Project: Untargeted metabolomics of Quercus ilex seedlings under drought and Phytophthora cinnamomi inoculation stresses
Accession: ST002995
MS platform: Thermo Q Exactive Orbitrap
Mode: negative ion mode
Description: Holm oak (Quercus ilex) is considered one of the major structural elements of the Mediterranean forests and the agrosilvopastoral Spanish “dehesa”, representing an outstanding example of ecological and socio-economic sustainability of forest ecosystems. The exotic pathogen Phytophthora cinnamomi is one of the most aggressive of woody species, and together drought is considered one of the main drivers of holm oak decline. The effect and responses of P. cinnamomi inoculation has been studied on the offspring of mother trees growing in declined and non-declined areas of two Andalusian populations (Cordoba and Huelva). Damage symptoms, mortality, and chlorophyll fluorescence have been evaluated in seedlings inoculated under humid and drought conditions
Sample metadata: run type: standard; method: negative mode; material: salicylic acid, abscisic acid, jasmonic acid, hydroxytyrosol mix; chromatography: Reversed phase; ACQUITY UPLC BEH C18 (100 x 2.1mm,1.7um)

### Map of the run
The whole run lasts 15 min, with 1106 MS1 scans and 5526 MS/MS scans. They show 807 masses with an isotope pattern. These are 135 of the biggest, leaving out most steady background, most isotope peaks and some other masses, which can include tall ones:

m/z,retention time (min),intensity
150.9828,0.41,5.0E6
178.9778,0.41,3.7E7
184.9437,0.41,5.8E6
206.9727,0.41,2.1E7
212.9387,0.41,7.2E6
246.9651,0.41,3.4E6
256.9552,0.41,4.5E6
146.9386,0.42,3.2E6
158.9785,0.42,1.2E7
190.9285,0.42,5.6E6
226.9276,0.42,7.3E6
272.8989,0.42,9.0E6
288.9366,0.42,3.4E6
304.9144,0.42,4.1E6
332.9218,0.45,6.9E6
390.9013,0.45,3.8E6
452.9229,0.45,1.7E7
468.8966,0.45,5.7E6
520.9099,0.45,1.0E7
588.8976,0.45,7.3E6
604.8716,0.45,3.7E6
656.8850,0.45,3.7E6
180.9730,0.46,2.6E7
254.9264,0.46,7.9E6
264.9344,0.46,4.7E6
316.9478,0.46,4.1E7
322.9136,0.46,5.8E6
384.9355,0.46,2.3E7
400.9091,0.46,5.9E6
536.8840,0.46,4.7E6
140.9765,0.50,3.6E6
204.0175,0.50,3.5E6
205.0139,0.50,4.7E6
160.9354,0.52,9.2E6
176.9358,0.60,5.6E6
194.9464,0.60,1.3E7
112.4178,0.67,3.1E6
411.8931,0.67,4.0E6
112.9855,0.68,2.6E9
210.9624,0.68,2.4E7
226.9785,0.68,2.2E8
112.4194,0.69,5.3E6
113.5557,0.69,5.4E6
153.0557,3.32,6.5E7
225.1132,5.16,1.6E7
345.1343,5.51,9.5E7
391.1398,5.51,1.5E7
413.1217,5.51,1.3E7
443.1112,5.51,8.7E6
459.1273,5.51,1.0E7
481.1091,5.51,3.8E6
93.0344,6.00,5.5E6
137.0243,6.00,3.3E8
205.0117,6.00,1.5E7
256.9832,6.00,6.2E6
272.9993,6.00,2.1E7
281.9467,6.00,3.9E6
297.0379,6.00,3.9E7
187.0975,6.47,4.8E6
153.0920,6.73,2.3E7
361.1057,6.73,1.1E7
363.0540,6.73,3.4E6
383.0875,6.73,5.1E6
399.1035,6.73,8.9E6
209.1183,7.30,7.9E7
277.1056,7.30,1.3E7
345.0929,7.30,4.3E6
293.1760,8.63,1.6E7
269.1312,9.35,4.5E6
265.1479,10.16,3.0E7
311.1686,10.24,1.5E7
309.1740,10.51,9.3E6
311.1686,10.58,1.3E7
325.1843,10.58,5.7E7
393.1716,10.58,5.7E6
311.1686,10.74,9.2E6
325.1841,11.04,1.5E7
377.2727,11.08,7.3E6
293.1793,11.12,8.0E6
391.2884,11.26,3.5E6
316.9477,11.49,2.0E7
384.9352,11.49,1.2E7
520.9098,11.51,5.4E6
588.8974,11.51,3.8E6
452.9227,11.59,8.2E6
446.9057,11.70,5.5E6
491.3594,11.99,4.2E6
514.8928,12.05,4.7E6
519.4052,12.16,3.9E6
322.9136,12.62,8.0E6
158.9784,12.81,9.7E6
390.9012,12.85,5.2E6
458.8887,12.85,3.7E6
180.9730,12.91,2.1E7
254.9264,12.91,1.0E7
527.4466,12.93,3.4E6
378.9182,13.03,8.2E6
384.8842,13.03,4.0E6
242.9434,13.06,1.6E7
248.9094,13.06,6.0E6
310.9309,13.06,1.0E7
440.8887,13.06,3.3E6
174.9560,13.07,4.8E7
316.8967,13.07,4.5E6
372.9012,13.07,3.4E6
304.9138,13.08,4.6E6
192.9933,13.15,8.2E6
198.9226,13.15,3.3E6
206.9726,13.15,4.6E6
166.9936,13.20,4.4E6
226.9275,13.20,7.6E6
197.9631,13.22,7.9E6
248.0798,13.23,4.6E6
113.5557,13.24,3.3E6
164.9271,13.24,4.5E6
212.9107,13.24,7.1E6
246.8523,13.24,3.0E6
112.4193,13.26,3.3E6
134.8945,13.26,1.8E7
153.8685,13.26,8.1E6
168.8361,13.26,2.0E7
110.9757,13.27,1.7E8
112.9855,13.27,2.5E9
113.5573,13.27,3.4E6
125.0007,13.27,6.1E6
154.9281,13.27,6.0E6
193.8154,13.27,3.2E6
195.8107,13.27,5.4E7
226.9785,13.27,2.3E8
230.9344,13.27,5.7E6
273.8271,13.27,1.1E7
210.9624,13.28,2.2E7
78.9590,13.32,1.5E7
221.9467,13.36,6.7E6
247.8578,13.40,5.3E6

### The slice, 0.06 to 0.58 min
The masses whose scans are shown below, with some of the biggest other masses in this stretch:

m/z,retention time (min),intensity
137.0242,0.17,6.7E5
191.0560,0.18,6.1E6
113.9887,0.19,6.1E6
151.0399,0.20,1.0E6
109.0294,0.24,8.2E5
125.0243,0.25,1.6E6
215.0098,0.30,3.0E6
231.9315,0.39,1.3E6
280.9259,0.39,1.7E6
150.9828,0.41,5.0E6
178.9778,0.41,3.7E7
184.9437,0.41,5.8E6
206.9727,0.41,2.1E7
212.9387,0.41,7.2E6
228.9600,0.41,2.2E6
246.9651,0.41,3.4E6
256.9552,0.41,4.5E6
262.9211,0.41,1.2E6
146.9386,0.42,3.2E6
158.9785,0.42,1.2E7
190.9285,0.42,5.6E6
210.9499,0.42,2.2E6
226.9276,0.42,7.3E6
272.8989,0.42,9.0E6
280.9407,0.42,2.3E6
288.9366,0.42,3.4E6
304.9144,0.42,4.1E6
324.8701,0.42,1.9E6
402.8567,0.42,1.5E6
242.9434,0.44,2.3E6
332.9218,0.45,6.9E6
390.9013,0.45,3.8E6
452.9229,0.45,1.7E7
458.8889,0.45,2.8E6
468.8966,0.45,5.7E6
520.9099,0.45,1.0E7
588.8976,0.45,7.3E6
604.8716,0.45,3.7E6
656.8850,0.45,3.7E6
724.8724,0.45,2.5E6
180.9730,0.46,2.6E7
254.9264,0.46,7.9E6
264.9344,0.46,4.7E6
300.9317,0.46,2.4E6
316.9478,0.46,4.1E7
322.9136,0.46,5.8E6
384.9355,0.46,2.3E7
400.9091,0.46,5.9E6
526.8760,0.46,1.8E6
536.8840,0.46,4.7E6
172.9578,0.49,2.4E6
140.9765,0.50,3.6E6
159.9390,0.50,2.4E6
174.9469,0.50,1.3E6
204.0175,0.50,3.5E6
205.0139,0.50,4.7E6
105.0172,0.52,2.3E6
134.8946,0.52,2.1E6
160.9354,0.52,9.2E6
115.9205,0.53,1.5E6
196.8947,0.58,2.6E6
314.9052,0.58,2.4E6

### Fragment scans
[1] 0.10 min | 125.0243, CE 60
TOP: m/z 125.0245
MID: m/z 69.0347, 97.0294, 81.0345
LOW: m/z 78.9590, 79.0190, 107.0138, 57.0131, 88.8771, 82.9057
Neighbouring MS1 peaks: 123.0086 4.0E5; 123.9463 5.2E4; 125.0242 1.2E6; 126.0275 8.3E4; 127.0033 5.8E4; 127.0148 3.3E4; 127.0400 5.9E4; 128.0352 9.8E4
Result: Pyrogallol, C6H6O3, [M-H]-, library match (level 2). SMILES Oc1cccc(O)c1O.
Peaks: 125.0245 = C6H5O3- precursor; 97.0294 = C5H5O2- loss of CO; 81.0345 = C5H5O- loss of CO2; 79.0190 = C5H3O- loss of CH2O2; 69.0347 = C4H5O- loss of C2O2

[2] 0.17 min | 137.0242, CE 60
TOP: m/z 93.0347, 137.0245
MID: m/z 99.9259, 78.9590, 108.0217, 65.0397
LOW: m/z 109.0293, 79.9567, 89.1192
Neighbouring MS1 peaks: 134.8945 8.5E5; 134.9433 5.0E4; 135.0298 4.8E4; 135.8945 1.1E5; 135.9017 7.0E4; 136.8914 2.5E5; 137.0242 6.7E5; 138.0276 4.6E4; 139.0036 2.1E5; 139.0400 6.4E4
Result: Likely formula C7H6O3 ([M-H]-, ion C7H5O3-). Estimated probability 0.98.
Peaks: 137.0245 = C7H5O3- precursor; 109.0293 = C6H5O2- loss of CO; 93.0347 = C6H5O- loss of CO2; 65.0397 = C5H5- loss of C2O3

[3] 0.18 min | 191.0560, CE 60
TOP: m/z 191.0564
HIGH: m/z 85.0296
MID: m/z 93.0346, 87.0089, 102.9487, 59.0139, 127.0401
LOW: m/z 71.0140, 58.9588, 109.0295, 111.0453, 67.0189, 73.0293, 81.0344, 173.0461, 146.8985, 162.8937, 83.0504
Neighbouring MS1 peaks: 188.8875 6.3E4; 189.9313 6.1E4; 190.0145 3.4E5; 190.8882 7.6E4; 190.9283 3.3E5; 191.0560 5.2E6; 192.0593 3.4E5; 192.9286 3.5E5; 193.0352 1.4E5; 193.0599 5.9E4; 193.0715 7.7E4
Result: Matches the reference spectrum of Quinic acid. Formula C7H12O6, ion [M-H]-, structure O=C(O)C1(O)CC(O)C(O)C(O)C1.
Peaks: 191.0564 = C7H11O6- precursor; 173.0461 = C7H9O5- loss of H2O; 127.0401 = C6H7O3- loss of CH2O2 + H2O; 111.0453 = C6H7O2- loss of CH4O4; 109.0295 = C6H5O2-; 93.0346 = C6H5O-; 87.0089 = C3H3O3-; 85.0296 = C4H5O2-; 83.0504 = C5H7O-; 81.0344 = C5H5O-; 73.0293 = C3H5O2-; 71.0140 = C3H3O2-; 67.0189 = C4H3O-; 59.0139 = C2H3O2- acetate or sugar cross-ring ion

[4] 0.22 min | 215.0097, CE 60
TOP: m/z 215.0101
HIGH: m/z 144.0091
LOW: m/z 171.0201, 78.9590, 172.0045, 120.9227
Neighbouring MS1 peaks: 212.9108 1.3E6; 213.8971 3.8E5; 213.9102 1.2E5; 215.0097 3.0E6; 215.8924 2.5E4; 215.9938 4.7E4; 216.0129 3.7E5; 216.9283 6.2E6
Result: Likely formula C10H4N2O4 ([M-H]-, ion C10H3N2O4-). Estimated probability 0.99.
Chance of each structure for C10H4N2O4 [M-H]-: pyrrolo[3,4-f]isoindole-1,3,5,7-tetrone, O=c1[nH]c(=O)c2cc3c(=O)[nH]c(=O)c3cc12: 0.49; pyrrolo[3,4-e]isoindole-1,3,6,8-tetrone, O=c1[nH]c(=O)c2c1ccc1c(=O)[nH]c(=O)c12: 0.11; 3,5-diiminofuro[3,4-f][2]benzofuran-1,7-dione, N=c1oc(=O)c2cc3c(=O)oc(=N)c3cc12: 0.04; other: 0.36

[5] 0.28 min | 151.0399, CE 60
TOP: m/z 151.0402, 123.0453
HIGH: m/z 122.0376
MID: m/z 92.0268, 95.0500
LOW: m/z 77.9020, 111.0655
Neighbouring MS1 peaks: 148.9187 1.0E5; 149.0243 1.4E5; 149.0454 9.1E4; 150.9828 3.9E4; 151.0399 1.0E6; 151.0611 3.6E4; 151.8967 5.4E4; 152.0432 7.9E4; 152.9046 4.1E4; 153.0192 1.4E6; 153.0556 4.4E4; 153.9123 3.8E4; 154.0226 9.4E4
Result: Composition C8H7O3-; not identified further. Estimated probability 1.00.
Peaks: 151.0402 = C8H7O3- precursor; 123.0453 = C7H7O2- loss of CO; 122.0376 = C7H6O2-•; 95.0500 = C6H7O- loss of C2O2

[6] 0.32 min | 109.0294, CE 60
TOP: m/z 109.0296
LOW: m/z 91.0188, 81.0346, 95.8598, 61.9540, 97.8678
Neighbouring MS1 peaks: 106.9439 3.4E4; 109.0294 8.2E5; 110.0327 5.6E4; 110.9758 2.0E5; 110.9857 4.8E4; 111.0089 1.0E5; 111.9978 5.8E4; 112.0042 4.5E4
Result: Tentatively Catechol, Oc1ccccc1O or a related isomer (C6H6O2, [M-H]-). Estimated probability 0.52.
Chance of each structure for C6H6O2 [M-H]-: Catechol, Oc1ccccc1O: 0.41; hydroxycyclohexa-2,5-dienone, O=C1C=CCC=C1O: 0.10; 2,4-Hexadienedial, O=CC=CC=CC=O: 0.07; Hydroquinone, Oc1ccc(O)cc1: 0.06; other: 0.36
Peaks: 109.0296 = C6H5O2- precursor; 81.0346 = C5H5O- loss of CO

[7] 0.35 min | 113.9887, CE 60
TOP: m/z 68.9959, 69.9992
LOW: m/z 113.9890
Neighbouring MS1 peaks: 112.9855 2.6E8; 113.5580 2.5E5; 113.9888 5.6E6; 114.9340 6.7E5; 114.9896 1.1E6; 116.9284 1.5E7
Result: Likely Trifluoroacetic acid, O=C(O)C(F)(F)F (C2HF3O2, [M-H]-). What was isolated is the M+1 isotope of that ion. Estimated probability 0.75.

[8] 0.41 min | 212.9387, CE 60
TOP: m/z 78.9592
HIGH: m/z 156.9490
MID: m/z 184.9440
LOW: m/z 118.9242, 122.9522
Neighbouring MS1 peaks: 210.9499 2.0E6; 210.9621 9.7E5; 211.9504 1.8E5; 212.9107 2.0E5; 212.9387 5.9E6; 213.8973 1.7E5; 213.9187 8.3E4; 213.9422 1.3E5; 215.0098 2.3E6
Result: Reads as inorganic or metal-containing ion. Estimated probability 0.80.

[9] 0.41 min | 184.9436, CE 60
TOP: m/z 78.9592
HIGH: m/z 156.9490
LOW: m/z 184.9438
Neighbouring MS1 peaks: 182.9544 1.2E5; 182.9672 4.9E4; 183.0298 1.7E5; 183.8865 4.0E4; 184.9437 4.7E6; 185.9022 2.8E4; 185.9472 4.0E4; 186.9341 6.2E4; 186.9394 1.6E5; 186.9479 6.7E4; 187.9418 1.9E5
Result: Reads as inorganic or metal-containing ion. Estimated probability 0.80.

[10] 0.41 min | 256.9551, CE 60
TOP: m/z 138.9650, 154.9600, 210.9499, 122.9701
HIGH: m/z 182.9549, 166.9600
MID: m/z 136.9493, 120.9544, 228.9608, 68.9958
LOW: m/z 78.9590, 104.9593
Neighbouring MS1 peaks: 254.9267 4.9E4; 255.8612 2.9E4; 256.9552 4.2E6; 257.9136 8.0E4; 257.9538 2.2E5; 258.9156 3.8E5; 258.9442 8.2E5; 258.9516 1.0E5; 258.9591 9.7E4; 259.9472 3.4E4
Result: Reads as inorganic or metal-containing ion. Estimated probability 0.80.

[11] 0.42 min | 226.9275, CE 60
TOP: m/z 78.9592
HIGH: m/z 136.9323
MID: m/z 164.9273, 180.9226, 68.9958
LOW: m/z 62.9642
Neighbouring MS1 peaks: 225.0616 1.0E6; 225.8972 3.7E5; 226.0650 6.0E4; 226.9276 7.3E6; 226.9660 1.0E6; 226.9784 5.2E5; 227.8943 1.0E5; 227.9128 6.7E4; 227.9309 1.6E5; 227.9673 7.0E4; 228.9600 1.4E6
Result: Reads as inorganic or metal-containing ion. Estimated probability 0.80.

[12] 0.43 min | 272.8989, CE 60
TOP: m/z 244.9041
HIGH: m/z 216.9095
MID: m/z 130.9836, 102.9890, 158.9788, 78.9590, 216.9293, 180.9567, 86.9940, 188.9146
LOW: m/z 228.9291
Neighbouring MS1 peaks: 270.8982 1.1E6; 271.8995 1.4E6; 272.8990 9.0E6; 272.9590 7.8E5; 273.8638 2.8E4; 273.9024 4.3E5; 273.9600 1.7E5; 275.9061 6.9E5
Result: Reads as inorganic or metal-containing ion. Estimated probability 0.80.

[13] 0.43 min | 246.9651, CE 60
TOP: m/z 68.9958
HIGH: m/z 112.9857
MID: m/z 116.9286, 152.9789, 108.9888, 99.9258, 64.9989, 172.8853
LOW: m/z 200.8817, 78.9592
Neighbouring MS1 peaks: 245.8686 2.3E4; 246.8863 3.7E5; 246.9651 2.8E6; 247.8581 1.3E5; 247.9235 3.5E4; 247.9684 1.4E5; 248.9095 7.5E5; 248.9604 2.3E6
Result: Reads as inorganic or metal-containing ion. Estimated probability 0.80.

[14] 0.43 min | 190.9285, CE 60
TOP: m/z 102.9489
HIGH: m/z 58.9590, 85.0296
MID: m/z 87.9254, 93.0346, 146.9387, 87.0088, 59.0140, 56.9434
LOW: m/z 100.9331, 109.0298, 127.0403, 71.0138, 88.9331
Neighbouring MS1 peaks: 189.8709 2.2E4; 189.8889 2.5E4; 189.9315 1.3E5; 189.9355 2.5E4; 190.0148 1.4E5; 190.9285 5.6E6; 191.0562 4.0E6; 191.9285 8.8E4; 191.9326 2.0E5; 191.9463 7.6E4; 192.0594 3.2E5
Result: Reads as inorganic or metal-containing ion. Estimated probability 0.80.

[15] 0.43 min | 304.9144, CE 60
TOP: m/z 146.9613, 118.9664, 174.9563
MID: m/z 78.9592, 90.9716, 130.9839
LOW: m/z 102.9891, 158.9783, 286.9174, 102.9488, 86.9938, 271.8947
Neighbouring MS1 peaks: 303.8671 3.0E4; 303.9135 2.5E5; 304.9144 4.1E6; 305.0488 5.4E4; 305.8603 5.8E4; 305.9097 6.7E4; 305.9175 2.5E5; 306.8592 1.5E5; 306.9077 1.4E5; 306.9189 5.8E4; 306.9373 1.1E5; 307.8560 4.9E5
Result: Reads as inorganic or metal-containing ion. Estimated probability 0.80.

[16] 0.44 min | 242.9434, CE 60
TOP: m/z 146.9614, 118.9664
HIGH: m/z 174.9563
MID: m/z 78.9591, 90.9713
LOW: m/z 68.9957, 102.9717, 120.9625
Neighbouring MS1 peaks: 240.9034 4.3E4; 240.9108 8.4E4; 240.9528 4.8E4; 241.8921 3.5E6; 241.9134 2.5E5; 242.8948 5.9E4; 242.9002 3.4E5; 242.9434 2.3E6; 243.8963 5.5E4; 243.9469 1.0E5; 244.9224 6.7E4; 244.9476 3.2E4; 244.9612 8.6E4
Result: Reads as inorganic or metal-containing ion. Estimated probability 0.80.

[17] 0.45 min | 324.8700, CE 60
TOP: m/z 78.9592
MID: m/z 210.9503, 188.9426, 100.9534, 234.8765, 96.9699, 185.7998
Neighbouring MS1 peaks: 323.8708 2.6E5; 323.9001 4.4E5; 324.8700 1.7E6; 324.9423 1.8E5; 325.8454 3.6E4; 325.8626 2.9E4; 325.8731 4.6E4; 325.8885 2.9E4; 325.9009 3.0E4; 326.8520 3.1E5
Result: Reads as inorganic or metal-containing ion. Estimated probability 0.80.

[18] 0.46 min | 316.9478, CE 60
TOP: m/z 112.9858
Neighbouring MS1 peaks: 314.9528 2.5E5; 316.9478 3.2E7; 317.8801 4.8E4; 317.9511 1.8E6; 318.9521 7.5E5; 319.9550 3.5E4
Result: Reads as inorganic or metal-containing ion. Estimated probability 0.80.

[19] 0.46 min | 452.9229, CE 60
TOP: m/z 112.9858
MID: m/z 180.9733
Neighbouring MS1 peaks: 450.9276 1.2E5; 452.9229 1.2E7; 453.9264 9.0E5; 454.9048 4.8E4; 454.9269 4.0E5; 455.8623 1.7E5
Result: Reads as salt cluster ion (C7H7O14Na6-). Estimated probability 0.96.

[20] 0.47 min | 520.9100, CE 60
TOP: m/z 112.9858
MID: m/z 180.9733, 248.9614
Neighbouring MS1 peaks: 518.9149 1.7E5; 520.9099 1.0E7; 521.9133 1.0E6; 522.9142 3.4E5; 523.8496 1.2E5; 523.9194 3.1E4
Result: Reads as inorganic or metal-containing ion. Estimated probability 0.80.

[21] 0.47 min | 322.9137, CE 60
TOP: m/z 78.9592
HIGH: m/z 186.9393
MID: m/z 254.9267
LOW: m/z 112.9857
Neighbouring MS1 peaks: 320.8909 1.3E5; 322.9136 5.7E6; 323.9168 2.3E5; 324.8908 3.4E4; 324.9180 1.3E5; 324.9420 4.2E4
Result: Reads as inorganic or metal-containing ion. Estimated probability 0.80.

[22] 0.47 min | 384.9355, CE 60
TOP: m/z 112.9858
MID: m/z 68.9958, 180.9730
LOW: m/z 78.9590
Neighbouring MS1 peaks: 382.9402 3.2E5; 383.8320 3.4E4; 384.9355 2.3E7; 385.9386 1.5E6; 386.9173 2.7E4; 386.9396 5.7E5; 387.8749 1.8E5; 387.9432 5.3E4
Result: Reads as salt cluster ion (C6O6F9Na2-). Estimated probability 0.96.

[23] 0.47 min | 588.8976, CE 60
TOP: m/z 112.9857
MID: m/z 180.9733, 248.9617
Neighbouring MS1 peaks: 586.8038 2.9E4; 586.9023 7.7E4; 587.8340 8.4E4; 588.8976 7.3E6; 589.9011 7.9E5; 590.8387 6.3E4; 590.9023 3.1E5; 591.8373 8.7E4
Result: Reads as inorganic or metal-containing ion. Estimated probability 0.80.

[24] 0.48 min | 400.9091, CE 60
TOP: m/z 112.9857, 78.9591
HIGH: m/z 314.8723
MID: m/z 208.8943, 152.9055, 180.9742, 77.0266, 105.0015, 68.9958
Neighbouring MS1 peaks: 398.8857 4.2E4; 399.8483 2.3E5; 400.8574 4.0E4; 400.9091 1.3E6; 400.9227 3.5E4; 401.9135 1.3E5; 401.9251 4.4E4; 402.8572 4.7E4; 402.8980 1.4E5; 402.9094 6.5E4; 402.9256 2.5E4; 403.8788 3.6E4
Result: Reads as inorganic or metal-containing ion. Estimated probability 0.80.

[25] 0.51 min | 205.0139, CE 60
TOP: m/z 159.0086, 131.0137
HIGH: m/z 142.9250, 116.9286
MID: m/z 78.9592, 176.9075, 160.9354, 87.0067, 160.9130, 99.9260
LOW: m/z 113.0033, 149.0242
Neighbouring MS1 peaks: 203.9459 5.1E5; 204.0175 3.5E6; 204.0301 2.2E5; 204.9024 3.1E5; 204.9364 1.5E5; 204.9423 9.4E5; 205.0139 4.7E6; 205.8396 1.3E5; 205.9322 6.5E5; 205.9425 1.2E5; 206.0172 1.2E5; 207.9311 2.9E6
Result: Losses from the precursor: CH2O2 to 159.0086, C2H2O3 to 131.0137. No confident formula. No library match.

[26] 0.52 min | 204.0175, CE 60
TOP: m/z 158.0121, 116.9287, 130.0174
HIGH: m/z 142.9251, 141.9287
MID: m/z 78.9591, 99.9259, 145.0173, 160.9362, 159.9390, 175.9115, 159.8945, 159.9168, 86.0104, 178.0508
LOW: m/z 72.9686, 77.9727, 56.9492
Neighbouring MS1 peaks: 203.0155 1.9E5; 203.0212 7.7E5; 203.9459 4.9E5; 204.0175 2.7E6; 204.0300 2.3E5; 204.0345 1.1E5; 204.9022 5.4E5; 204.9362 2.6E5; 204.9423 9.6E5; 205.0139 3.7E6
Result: Losses from the precursor: CH2O2 to 158.0121, C2H2O3 to 130.0174. No confident formula. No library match.

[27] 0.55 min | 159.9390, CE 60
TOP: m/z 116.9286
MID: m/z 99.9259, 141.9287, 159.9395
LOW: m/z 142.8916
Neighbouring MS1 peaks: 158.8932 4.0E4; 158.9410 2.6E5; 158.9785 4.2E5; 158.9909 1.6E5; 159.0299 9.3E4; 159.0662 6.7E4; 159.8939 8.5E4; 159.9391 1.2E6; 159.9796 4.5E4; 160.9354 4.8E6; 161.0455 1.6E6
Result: Reads as inorganic or metal-containing ion. Estimated probability 0.80.

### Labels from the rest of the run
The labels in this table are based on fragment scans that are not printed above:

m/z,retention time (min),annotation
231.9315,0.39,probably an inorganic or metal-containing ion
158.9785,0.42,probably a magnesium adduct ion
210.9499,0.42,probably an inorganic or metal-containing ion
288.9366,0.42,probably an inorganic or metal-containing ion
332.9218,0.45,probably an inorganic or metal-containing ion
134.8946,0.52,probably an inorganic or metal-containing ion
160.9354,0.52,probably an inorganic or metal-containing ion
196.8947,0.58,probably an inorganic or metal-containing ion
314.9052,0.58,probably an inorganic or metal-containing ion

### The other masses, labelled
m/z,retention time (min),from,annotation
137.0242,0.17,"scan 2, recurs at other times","probably C7H6O3 [M-H]- (perhaps background, or a peak's tail)"
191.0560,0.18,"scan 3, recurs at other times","putatively Quinic acid, C7H12O6 [M-H]- (perhaps background, or a peak's tail)"
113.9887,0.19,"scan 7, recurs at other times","perhaps an isotope peak of C2F3O2- (perhaps background, or a peak's tail)"
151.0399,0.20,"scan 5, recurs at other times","C8H7O3- (perhaps background, or a peak's tail)"
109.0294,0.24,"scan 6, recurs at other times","tentatively Catechol or an isomer, C6H6O2 [M-H]- (perhaps background, or a peak's tail)"
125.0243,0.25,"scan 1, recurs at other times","putatively Pyrogallol, C6H6O3 [M-H]- (perhaps background, or a peak's tail)"
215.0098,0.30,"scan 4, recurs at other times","probably C10H4N2O4 [M-H]- (perhaps background, or a peak's tail)"
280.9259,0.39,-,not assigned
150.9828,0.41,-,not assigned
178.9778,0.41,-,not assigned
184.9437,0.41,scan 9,probably an inorganic or metal-containing ion
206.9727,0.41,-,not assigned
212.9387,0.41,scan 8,probably an inorganic or metal-containing ion
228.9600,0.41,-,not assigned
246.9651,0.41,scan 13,probably an inorganic or metal-containing ion
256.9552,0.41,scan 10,probably an inorganic or metal-containing ion
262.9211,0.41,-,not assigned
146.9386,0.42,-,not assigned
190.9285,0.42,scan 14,probably an inorganic or metal-containing ion
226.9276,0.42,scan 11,probably an inorganic or metal-containing ion
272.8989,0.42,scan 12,probably an inorganic or metal-containing ion
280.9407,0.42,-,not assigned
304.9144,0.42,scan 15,probably an inorganic or metal-containing ion
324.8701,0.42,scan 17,probably an inorganic or metal-containing ion
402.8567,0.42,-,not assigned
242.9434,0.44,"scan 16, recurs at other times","probably an inorganic or metal-containing ion (perhaps background, or a peak's tail)"
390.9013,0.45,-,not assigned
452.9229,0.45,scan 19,probably a salt cluster ion
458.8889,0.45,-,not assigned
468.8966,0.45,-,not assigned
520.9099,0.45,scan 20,probably an inorganic or metal-containing ion
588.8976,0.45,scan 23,probably an inorganic or metal-containing ion
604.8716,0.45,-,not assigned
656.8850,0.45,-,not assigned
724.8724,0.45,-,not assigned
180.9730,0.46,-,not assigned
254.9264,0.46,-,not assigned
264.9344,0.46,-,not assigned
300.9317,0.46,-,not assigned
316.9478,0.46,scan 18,probably an inorganic or metal-containing ion
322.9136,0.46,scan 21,probably an inorganic or metal-containing ion
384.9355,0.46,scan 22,probably a salt cluster ion
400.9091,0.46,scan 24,probably an inorganic or metal-containing ion
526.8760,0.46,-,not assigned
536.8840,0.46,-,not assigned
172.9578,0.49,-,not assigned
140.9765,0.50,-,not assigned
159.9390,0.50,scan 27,probably an inorganic or metal-containing ion
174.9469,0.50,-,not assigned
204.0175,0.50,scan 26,not assigned
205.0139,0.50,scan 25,not assigned
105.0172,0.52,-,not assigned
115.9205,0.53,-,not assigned